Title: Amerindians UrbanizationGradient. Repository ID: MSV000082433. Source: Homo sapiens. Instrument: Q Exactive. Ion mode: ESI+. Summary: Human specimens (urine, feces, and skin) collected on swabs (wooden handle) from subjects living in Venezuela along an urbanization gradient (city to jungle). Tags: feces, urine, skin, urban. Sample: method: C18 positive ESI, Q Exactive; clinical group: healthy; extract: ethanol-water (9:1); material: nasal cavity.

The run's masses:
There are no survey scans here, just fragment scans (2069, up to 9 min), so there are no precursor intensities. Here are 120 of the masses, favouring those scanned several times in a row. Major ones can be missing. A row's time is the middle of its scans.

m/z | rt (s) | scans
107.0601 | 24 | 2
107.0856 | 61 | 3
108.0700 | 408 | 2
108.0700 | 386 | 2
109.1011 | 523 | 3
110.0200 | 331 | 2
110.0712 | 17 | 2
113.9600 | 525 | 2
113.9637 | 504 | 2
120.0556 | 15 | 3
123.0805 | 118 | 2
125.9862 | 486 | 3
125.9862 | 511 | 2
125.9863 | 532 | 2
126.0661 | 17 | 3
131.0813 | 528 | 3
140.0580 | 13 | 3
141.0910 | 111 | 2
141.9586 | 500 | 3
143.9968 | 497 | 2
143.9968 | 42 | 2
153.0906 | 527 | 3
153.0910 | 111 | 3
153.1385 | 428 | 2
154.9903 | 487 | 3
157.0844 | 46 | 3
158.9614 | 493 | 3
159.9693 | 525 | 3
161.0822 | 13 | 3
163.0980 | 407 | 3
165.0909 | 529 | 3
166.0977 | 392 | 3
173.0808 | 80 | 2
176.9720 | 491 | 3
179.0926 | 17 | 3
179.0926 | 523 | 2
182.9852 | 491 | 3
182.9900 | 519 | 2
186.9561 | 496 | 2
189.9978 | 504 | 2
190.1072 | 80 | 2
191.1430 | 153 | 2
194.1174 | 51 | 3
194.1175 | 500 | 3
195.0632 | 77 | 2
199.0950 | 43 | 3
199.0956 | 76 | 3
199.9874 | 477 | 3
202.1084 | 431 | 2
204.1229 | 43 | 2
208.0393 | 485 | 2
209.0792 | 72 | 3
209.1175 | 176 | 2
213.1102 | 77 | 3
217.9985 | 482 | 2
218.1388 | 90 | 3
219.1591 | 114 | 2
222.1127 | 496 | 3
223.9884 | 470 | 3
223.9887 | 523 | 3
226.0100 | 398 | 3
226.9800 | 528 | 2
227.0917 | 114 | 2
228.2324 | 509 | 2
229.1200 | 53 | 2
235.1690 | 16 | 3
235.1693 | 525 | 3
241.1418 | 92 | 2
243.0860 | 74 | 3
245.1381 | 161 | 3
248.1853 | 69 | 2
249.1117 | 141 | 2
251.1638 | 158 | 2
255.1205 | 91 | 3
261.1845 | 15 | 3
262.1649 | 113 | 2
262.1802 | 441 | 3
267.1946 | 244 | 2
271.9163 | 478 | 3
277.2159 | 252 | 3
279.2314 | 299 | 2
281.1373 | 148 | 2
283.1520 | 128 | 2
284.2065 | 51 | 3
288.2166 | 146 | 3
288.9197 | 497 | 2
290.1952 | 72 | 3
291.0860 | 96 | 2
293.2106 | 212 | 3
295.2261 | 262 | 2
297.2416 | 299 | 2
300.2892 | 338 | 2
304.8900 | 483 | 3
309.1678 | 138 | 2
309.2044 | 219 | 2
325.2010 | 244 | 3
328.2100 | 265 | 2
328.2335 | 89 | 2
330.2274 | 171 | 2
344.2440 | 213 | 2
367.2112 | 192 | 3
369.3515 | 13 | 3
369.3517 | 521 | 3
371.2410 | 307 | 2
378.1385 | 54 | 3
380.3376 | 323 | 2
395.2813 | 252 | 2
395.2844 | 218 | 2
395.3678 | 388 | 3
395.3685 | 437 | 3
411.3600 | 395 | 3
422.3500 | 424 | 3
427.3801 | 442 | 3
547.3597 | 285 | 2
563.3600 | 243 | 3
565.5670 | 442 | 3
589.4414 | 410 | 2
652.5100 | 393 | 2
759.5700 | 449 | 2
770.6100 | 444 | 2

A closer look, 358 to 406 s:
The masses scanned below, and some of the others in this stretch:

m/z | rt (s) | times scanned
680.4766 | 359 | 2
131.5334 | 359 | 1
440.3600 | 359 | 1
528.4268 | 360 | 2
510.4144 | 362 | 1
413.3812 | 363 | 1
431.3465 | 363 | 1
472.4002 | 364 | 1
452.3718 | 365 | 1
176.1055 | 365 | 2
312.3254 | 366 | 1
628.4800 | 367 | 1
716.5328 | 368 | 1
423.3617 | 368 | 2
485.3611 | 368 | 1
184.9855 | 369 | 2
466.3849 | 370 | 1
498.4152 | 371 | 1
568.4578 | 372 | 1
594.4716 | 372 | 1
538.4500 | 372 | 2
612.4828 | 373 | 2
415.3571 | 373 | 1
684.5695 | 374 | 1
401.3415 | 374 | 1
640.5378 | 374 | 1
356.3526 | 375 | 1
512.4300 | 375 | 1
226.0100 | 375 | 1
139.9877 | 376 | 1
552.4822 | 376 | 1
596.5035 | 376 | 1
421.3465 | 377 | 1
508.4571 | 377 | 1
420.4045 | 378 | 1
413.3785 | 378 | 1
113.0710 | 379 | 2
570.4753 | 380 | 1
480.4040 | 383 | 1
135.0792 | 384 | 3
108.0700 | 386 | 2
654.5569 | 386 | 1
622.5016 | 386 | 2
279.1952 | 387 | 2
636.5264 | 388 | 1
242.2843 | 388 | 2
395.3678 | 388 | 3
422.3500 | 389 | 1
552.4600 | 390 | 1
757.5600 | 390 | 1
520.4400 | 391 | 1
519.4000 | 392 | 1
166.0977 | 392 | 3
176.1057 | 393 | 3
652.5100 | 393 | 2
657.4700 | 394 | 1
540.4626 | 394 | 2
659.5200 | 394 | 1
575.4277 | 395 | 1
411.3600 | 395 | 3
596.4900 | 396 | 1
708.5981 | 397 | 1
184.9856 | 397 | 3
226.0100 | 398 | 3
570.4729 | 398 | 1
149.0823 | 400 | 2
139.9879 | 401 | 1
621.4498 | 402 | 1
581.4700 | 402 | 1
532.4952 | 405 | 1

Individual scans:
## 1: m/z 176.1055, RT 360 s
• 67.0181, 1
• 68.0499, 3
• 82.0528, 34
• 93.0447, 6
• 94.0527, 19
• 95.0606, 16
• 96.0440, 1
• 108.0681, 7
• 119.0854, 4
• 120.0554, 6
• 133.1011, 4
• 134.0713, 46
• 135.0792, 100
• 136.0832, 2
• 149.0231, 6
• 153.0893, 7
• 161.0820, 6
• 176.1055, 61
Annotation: Low-mass fragments fit 120.0554 C6H6N3+. Formula: undetermined. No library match.

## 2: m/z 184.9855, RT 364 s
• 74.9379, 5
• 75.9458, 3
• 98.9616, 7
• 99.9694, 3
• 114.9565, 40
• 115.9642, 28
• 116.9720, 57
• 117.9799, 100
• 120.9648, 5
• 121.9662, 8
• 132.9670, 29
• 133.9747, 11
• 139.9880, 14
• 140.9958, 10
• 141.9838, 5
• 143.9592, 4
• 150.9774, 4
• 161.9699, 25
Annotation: Reads as inorganic or metal-containing ion. (p = 0.80)

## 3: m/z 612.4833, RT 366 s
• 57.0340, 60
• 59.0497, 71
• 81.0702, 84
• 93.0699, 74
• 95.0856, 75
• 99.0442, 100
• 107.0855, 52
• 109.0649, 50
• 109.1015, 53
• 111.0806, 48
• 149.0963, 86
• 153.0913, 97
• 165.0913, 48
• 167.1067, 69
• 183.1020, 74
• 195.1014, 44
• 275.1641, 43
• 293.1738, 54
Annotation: Best ion formula, uncertain: C35H66NO7+. (p = 0.56).
Assigned peaks:
- 57.0340 C3H5O+
- 59.0497 C3H7O+
- 81.0702 C6H9+
- 93.0699 C7H9+
- 95.0856 C7H11+
- 99.0442 C5H7O2+
- 107.0855 C8H11+
- 109.0649 C7H9O+
- 109.1015 C8H13+
- 111.0806 C7H11O+
- 149.0963 C10H13O+
- 153.0913 C9H13O2+
- 165.0913 C10H13O2+
- 167.1067 C10H15O2+
- 183.1020 C10H15O3+
- 195.1014 C11H15O3+
- 275.1641 C17H23O3+
- 293.1738 C17H25O4+

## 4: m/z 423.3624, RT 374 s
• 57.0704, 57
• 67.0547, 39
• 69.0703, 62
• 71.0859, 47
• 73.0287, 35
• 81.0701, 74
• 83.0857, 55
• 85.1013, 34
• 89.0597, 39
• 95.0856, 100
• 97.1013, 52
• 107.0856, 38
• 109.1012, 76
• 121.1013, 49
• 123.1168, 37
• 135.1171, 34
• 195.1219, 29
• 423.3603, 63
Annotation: Best ion formula, uncertain: C30H47O+. (p = 0.61).
Assigned peaks:
- 57.0704 C4H9+
- 67.0547 C5H7+
- 69.0703 C5H9+
- 71.0859 C5H11+
- 81.0701 C6H9+
- 83.0857 C6H11+
- 85.1013 C6H13+
- 95.0856 C7H11+
- 97.1013 C7H13+
- 107.0856 C8H11+
- 109.1012 C8H13+
- 123.1168 C9H15+
- 135.1171 C10H15+
- 423.3603 C30H47O+ precursor

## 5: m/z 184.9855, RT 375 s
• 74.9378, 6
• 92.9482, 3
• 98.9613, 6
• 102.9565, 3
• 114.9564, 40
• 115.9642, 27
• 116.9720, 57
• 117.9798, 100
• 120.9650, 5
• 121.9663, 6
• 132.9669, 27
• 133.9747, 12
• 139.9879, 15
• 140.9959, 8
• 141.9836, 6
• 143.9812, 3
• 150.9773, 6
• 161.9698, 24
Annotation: Reads as inorganic or metal-containing ion. (p = 0.80)

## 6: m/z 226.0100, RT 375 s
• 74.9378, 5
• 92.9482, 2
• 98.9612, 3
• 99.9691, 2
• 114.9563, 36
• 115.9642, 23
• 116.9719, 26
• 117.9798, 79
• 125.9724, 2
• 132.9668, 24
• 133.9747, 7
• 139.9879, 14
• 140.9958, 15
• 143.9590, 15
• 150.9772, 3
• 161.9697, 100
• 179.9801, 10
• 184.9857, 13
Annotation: Reads as inorganic or metal-containing ion. (p = 0.80)

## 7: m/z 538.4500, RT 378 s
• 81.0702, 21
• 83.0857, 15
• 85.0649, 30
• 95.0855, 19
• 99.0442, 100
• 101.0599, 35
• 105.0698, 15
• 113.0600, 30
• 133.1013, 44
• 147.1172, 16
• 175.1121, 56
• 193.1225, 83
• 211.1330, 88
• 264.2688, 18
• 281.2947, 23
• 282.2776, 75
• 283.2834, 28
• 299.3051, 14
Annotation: Best ion formula, uncertain: C32H60NO5+. A better scan would help confirm this. (p = 0.73).
Assigned peaks:
- 81.0702 C6H9+
- 83.0857 C6H11+
- 85.0649 C5H9O+
- 95.0855 C7H11+
- 99.0442 C5H7O2+
- 101.0599 C5H9O2+
- 105.0698 C8H9+
- 113.0600 C6H9O2+
- 147.1172 C11H15+
- 175.1121 C12H15O+
- 193.1225 C12H17O2+
- 211.1330 C12H19O3+
- 264.2688 C18H34N+
- 282.2776 C18H36NO+

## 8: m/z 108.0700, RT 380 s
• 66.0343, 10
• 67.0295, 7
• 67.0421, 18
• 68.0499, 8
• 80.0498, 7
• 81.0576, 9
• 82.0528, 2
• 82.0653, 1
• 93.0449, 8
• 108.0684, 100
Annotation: Low-mass fragments fit 93.0449 C5H5N2+, 80.0498 C5H6N+, 68.0499 C4H6N+, 67.0295 C3H3N2+, 66.0343 C4H4N+. Formula: undetermined. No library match.

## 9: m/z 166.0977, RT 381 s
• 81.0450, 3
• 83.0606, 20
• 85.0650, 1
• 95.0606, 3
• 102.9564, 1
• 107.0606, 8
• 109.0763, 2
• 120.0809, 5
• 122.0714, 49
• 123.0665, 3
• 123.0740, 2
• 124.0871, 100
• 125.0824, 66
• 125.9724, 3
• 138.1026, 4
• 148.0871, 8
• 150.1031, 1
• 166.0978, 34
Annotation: C8H12N3O+; most likely C8H11N3O as [M+H]+. No structure assigned. (p = 0.88).
Chance of each structure for C8H11N3O [M+H]+:
- N-[(2-methylpyrimidin-4-yl)methyl]acetamide, CC(=O)NCc1ccnc(C)n1: 0.05
- CC(=O)Cc1cnc(C)nc1N (in silico): 0.05
- Cc1ncc(CCC=O)c(N)n1 (in silico): 0.03
- not listed: 0.87
Assigned peaks:
- 83.0606 C4H7N2+ loss of C4H5NO
- 107.0606 C6H7N2+ loss of C2H5NO
- 122.0714 C6H8N3+ loss of C2H4O
- 124.0871 C6H10N3+ loss of C2H2O
- 148.0871 C8H10N3+ loss of H2O
- 166.0978 C8H12N3O+ precursor

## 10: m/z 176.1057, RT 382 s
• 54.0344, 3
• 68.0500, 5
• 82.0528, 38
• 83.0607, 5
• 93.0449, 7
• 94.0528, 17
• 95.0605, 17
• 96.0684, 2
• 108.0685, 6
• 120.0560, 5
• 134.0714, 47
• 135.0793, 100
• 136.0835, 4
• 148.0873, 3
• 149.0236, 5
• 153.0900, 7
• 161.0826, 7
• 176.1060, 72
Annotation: Formula: undetermined. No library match.

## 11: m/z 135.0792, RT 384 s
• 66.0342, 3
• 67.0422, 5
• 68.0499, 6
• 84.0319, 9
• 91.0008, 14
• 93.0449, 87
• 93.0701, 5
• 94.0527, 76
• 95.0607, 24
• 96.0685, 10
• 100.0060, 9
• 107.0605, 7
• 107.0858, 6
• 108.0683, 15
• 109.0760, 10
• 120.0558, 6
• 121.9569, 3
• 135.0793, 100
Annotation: Neutral losses: HCN to 108.0683. Low-mass fragments fit 107.0858 C8H11+, 107.0605 C6H7N2+, 95.0607 C5H7N2+, 93.0701 C7H9+, 93.0449 C5H5N2+, 68.0499 C4H6N+. Formula: undetermined. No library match.

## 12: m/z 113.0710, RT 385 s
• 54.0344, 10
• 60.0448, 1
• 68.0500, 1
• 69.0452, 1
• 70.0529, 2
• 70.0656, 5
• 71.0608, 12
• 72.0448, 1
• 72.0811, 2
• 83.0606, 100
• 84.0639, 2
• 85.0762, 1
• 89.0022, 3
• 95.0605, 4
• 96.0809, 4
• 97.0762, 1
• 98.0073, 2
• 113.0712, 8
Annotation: C5H9N2O+; most likely C5H8N2O as [M+H]+. No structure assigned. (p = 0.76).
Assigned peaks:
- 54.0344 C3H4N+ loss of C2H5NO
- 70.0656 C4H8N+ loss of HNCO
- 71.0608 C3H7N2+ loss of C2H2O
- 83.0606 C4H7N2+ loss of CH2O
- 113.0712 C5H9N2O+ precursor

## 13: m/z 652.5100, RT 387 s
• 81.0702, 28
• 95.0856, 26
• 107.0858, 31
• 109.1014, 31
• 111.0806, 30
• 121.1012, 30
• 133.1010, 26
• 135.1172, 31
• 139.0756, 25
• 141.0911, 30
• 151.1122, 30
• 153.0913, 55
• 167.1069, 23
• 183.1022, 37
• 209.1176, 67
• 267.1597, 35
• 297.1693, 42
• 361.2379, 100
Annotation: Best ion formula, uncertain: C38H70NO7+. (p = 0.72).
Assigned peaks:
- 81.0702 C6H9+
- 95.0856 C7H11+
- 107.0858 C8H11+
- 109.1014 C8H13+
- 111.0806 C7H11O+
- 135.1172 C10H15+
- 139.0756 C8H11O2+
- 141.0911 C8H13O2+
- 151.1122 C10H15O+
- 153.0913 C9H13O2+
- 167.1069 C10H15O2+
- 183.1022 C10H15O3+
- 209.1176 C12H17O3+
- 267.1597 C15H23O4+
- 297.1693 C16H25O5+

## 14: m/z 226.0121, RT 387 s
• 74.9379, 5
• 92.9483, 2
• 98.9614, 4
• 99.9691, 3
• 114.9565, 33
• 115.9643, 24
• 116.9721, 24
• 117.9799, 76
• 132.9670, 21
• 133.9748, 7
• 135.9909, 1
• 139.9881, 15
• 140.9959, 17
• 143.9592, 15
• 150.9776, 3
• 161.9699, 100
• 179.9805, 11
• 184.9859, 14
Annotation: Reads as inorganic or metal-containing ion. (p = 0.80)

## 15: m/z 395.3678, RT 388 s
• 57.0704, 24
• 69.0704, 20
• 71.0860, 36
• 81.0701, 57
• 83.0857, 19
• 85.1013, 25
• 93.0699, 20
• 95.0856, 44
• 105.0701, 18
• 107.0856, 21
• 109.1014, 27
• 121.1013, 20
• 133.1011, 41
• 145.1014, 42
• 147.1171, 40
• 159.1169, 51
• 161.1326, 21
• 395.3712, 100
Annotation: Candidate ion formulas, none certain: C29H47+ 0.76. Assuming C29H47+: fragment formulas: 161.1326 C12H17+, 159.1169 C12H15+, 147.1171 C11H15+, 145.1014 C11H13+, 109.1014 C8H13+, 107.0856 C8H11+, 105.0701 C8H9+, 95.0856 C7H11+, 93.0699 C7H9+, 85.1013 C6H13+, 83.0857 C6H11+, 81.0701 C6H9+, 71.0860 C5H11+, 69.0704 C5H9+, 57.0704 C4H9+. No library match.

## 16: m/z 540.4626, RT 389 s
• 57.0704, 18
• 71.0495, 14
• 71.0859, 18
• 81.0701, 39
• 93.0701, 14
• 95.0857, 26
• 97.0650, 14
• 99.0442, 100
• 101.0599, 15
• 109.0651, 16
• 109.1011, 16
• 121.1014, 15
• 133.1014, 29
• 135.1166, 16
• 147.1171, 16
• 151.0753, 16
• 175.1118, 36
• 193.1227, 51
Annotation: Best ion formula, uncertain: C32H62NO5+. Another ion of the same compound would help confirm this. (p = 0.51).
Assigned peaks:
- 57.0704 C4H9+
- 71.0495 C4H7O+
- 71.0859 C5H11+
- 81.0701 C6H9+
- 93.0701 C7H9+
- 95.0857 C7H11+
- 97.0650 C6H9O+
- 99.0442 C5H7O2+
- 101.0599 C5H9O2+
- 109.0651 C7H9O+
- 109.1011 C8H13+
- 135.1166 C10H15+
- 147.1171 C11H15+
- 151.0753 C9H11O2+
- 175.1118 C12H15O+
- 193.1227 C12H17O2+

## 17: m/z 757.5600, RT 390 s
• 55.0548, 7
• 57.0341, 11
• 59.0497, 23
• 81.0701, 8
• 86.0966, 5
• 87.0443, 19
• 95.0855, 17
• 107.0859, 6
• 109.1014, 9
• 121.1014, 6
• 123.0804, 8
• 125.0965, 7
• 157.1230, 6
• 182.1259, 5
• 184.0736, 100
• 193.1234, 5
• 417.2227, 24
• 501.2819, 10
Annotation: Low-mass fragments fit 157.1230 C9H17O2+, 109.1014 C8H13+, 107.0859 C8H11+, 95.0855 C7H11+, 87.0443 C4H7O2+, 86.0966 C5H12N+, 81.0701 C6H9+, 59.0497 C3H7O+, 57.0341 C3H5O+, 55.0548 C4H7+. Candidate ion formulas, none certain: C44H78NaO8+ 0.14. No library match.

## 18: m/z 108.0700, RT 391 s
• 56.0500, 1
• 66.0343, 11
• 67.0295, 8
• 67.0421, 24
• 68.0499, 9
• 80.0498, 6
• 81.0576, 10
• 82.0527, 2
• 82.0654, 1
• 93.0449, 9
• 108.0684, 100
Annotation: Low-mass fragments fit 93.0449 C5H5N2+, 80.0498 C5H6N+, 68.0499 C4H6N+, 67.0295 C3H3N2+, 66.0343 C4H4N+. Formula: undetermined. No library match.

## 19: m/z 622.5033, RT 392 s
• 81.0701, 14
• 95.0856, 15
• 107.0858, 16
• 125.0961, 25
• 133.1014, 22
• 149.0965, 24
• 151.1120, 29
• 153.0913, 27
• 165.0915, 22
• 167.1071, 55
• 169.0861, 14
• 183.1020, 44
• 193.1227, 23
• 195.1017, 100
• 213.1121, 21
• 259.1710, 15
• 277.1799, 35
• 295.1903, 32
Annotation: Best ion formula, uncertain: C37H68NO6+. Another ion of the same compound would help confirm this. (p = 0.66).
Assigned peaks:
- 81.0701 C6H9+
- 95.0856 C7H11+
- 107.0858 C8H11+
- 149.0965 C10H13O+
- 151.1120 C10H15O+
- 153.0913 C9H13O2+
- 165.0915 C10H13O2+
- 167.1071 C10H15O2+
- 169.0861 C9H13O3+
- 183.1020 C10H15O3+
- 193.1227 C12H17O2+
- 195.1017 C11H15O3+
- 213.1121 C11H17O4+
- 259.1710 C17H23O2+
- 277.1799 C17H25O3+
- 295.1903 C17H27O4+

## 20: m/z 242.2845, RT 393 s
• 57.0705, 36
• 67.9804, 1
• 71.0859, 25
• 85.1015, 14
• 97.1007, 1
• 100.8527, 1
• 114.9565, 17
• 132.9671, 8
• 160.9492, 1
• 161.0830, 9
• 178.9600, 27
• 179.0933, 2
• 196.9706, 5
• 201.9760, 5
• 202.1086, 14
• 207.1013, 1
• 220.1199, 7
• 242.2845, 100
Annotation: The ion is C16H36N+.

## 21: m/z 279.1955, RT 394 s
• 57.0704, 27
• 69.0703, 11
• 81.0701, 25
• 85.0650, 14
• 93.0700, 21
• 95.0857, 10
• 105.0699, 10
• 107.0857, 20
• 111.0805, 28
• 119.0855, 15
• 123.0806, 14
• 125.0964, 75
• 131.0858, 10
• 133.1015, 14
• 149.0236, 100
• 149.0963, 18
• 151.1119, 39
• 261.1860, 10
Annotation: The ion is C17H27O3+. (p = 1.00).
Assigned peaks:
- 57.0704 C4H9+
- 69.0703 C5H9+
- 81.0701 C6H9+ loss of C11H18O3
- 85.0650 C5H9O+ loss of C12H18O2
- 93.0700 C7H9+ loss of C10H18O3
- 95.0857 C7H11+ loss of C10H16O3
- 105.0699 C8H9+ loss of C9H18O3
- 107.0857 C8H11+ loss of C9H16O3
- 111.0805 C7H11O+ loss of C10H16O2
- 119.0855 C9H11+ loss of C8H16O3
- 131.0858 C10H11+ loss of C7H16O3
- 149.0963 C10H13O+ loss of C7H14O2
- 151.1119 C10H15O+ loss of C7H12O2
- 261.1860 C17H25O2+ loss of H2O

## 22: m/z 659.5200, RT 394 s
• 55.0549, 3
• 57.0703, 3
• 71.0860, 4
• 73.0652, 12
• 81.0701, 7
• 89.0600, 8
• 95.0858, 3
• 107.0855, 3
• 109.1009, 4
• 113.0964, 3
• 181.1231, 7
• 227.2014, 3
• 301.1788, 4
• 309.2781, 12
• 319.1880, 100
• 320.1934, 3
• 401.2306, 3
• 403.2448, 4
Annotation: Low-mass fragments fit 89.0600 C4H9O2+, 81.0701 C6H9+, 73.0652 C4H9O+. Candidate ion formulas, none certain: C36H71N2O8+ 0.19. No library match.

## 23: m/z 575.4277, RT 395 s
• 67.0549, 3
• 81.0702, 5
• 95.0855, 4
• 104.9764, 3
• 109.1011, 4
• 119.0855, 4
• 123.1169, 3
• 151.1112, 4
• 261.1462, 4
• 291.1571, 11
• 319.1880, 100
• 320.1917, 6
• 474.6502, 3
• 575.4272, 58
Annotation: C33H60NaO6+; most likely C33H60O6 as [M+Na]+. No structure assigned. (p = 0.95).
Assigned peaks:
- 81.0702 C6H9+
- 109.1011 C8H13+
- 151.1112 C10H15O+
- 291.1571 C15H24NaO4+
- 319.1880 C17H28NaO4+
- 575.4272 C33H60NaO6+ precursor

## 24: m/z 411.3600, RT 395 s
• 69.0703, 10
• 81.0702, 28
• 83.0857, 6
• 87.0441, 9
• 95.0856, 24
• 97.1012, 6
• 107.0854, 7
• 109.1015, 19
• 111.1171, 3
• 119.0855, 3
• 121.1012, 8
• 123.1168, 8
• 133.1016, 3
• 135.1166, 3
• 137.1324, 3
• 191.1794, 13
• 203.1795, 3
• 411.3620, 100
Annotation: Best ion formula, uncertain: C29H47O+. A better scan would help confirm this. (p = 0.87).
Assigned peaks:
- 69.0703 C5H9+
- 81.0702 C6H9+
- 83.0857 C6H11+
- 95.0856 C7H11+
- 97.1012 C7H13+
- 107.0854 C8H11+
- 109.1015 C8H13+
- 111.1171 C8H15+
- 119.0855 C9H11+
- 123.1168 C9H15+
- 135.1166 C10H15+
- 137.1324 C10H17+
- 191.1794 C14H23+
- 203.1795 C15H23+
- 411.3620 C29H47O+ precursor

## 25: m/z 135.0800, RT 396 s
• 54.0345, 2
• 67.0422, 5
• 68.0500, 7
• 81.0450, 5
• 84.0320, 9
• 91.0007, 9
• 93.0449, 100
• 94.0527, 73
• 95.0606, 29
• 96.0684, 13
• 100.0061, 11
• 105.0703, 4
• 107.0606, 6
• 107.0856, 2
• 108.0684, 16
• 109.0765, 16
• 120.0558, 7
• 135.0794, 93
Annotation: Neutral losses: HCN to 108.0684. Low-mass fragments fit 107.0606 C6H7N2+, 95.0606 C5H7N2+, 93.0449 C5H5N2+, 68.0500 C4H6N+. Formula: undetermined. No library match.

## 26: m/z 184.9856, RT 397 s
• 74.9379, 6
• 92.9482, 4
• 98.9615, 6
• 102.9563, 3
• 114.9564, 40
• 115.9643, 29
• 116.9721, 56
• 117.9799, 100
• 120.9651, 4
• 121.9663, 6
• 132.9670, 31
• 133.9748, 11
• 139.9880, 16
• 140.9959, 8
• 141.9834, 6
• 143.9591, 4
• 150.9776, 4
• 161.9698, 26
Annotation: Reads as inorganic or metal-containing ion. (p = 0.80)

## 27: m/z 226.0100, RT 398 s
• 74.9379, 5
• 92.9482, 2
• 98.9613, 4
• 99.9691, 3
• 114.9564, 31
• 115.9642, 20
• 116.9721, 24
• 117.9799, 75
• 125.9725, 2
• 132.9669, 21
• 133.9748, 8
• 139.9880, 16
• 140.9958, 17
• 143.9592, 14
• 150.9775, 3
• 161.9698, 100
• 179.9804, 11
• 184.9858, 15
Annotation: Reads as inorganic or metal-containing ion. (p = 0.80)

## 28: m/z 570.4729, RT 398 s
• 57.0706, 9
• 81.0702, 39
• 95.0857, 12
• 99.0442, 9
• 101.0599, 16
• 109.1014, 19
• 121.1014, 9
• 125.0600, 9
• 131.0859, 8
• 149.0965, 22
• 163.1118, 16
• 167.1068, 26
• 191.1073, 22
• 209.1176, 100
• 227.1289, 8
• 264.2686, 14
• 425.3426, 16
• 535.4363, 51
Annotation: Appears at about the same time as scan 23, and together they fit one molecule, C33H60O6, as [M+Na]+ there and [M+NH4]+ here. That would make the ion C33H64NO6+.
Assigned peaks:
- 57.0706 C4H9+
- 81.0702 C6H9+
- 95.0857 C7H11+
- 99.0442 C5H7O2+
- 101.0599 C5H9O2+
- 109.1014 C8H13+
- 125.0600 C7H9O2+
- 131.0859 C10H11+
- 149.0965 C10H13O+
- 163.1118 C11H15O+
- 167.1068 C10H15O2+
- 191.1073 C12H15O2+
- 209.1176 C12H17O3+
- 227.1289 C12H19O4+
- 264.2686 C18H34N+
- 535.4363 C33H59O5+ loss of H2O + NH3

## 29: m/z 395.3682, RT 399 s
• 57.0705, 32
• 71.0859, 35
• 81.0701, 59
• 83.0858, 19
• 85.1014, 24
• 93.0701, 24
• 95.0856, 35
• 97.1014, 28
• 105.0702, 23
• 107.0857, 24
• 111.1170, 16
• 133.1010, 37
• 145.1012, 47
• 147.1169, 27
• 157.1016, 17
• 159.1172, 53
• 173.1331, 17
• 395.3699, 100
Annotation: C29H47+; most likely C29H50O2 as [M+H-2H2O]+. No structure assigned. (p = 0.86).
Assigned peaks:
- 57.0705 C4H9+
- 71.0859 C5H11+
- 81.0701 C6H9+
- 83.0858 C6H11+
- 85.1014 C6H13+
- 93.0701 C7H9+
- 95.0856 C7H11+
- 97.1014 C7H13+
- 105.0702 C8H9+
- 107.0857 C8H11+
- 111.1170 C8H15+
- 145.1012 C11H13+
- 147.1169 C11H15+
- 157.1016 C12H13+
- 159.1172 C12H15+
- 173.1331 C13H17+
- 395.3699 C29H47+ precursor

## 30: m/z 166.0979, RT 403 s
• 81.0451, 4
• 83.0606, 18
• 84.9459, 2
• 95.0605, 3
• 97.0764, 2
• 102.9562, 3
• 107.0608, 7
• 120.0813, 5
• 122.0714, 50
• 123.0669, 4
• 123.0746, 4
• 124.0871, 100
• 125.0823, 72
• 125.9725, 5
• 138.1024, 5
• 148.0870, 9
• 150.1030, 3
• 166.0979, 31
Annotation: C8H12N3O+; most likely C8H11N3O as [M+H]+. No structure assigned. (p = 0.88).
Chance of each structure for C8H11N3O [M+H]+:
- N-[(2-methylpyrimidin-4-yl)methyl]acetamide, CC(=O)NCc1ccnc(C)n1: 0.05
- CC(=O)Cc1cnc(C)nc1N (in silico): 0.05
- Cc1ncc(CCC=O)c(N)n1 (in silico): 0.03
- not listed: 0.87
Assigned peaks:
- 83.0606 C4H7N2+ loss of C4H5NO
- 107.0608 C6H7N2+ loss of C2H5NO
- 122.0714 C6H8N3+ loss of C2H4O
- 124.0871 C6H10N3+ loss of C2H2O
- 138.1024 C7H12N3+ loss of CO
- 148.0870 C8H10N3+ loss of H2O
- 166.0979 C8H12N3O+ precursor

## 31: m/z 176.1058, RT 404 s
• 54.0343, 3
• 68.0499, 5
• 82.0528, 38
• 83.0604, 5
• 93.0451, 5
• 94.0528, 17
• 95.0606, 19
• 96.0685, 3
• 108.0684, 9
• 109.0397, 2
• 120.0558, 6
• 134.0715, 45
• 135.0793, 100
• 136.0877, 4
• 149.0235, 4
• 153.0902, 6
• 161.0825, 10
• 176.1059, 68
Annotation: Formula: undetermined. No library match.

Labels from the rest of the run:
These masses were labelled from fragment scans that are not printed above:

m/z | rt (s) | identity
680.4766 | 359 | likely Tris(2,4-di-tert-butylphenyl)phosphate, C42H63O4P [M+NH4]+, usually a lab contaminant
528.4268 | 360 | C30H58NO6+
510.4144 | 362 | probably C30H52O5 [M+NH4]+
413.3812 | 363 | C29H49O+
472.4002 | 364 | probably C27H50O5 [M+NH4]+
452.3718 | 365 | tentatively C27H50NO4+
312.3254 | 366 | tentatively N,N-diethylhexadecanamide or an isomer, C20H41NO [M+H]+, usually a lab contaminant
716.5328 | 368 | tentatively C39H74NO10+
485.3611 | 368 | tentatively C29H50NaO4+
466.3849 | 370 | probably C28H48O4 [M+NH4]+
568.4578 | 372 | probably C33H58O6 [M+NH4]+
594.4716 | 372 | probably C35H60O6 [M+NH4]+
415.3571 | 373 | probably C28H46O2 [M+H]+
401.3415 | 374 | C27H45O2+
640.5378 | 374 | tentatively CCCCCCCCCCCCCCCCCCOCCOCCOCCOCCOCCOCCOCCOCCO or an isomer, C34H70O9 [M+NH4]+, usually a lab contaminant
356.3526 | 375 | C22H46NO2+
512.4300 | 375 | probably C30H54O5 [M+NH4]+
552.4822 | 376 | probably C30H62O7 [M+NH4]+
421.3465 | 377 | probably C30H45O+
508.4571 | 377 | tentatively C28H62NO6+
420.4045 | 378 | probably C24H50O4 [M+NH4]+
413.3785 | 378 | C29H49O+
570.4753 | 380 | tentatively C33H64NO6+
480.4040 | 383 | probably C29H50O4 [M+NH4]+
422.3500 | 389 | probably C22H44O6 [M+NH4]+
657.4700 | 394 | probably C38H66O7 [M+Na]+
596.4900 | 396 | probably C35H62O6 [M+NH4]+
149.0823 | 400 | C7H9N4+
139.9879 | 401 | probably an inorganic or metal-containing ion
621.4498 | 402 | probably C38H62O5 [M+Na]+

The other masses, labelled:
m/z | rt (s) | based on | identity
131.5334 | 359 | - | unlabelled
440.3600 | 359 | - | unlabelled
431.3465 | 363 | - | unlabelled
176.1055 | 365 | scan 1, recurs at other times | unlabelled (perhaps background, or a peak's tail)
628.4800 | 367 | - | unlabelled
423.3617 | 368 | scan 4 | tentatively C30H47O+
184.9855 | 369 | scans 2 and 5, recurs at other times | probably an inorganic or metal-containing ion (perhaps background, or a peak's tail)
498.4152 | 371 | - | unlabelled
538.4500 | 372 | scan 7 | tentatively C32H60NO5+
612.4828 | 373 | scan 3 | tentatively C35H66NO7+
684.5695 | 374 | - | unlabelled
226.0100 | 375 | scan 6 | probably an inorganic or metal-containing ion
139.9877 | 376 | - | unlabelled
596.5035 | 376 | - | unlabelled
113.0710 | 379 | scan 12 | probably C5H8N2O [M+H]+
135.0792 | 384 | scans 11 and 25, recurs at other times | unlabelled (perhaps background, or a peak's tail)
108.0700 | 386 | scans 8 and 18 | unlabelled
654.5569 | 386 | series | probably a PEG-type polymer or detergent, in a series with steps of C2H4O
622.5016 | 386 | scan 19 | tentatively C37H68NO6+
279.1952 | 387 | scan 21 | C17H27O3+
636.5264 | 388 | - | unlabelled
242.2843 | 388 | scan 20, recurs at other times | probably C16H36N+ (perhaps background, or a peak's tail)
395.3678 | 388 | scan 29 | probably C29H50O2 [M+H-2H2O]+
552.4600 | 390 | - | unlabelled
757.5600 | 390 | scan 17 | unlabelled
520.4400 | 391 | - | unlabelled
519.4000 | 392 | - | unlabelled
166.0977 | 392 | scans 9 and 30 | probably C8H11N3O [M+H]+
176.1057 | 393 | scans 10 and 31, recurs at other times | unlabelled (perhaps background, or a peak's tail)
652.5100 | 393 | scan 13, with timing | probably [M+NH4]+ of the molecule that gives 657.4700 (C38H66O7)
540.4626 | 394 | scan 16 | tentatively C32H62NO5+
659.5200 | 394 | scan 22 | unlabelled
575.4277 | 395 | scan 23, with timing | probably [M+Na]+ of the molecule that gives 570.4729 (C33H60O6)
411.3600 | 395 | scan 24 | tentatively C29H47O+
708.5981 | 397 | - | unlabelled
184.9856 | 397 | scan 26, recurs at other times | probably an inorganic or metal-containing ion (perhaps background, or a peak's tail)
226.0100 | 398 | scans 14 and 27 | probably an inorganic or metal-containing ion
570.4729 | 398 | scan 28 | probably C33H60O6 [M+NH4]+
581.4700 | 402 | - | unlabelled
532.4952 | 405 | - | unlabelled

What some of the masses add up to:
- At 394 s, 2 masses probably come from one molecule, C38H66O7: 657.4700 [M+Na]+ and 652.5100 [M+NH4]+.
- At 398 s, 2 masses probably come from one molecule, C33H60O6: 570.4729 [M+NH4]+ and 575.4277 [M+Na]+.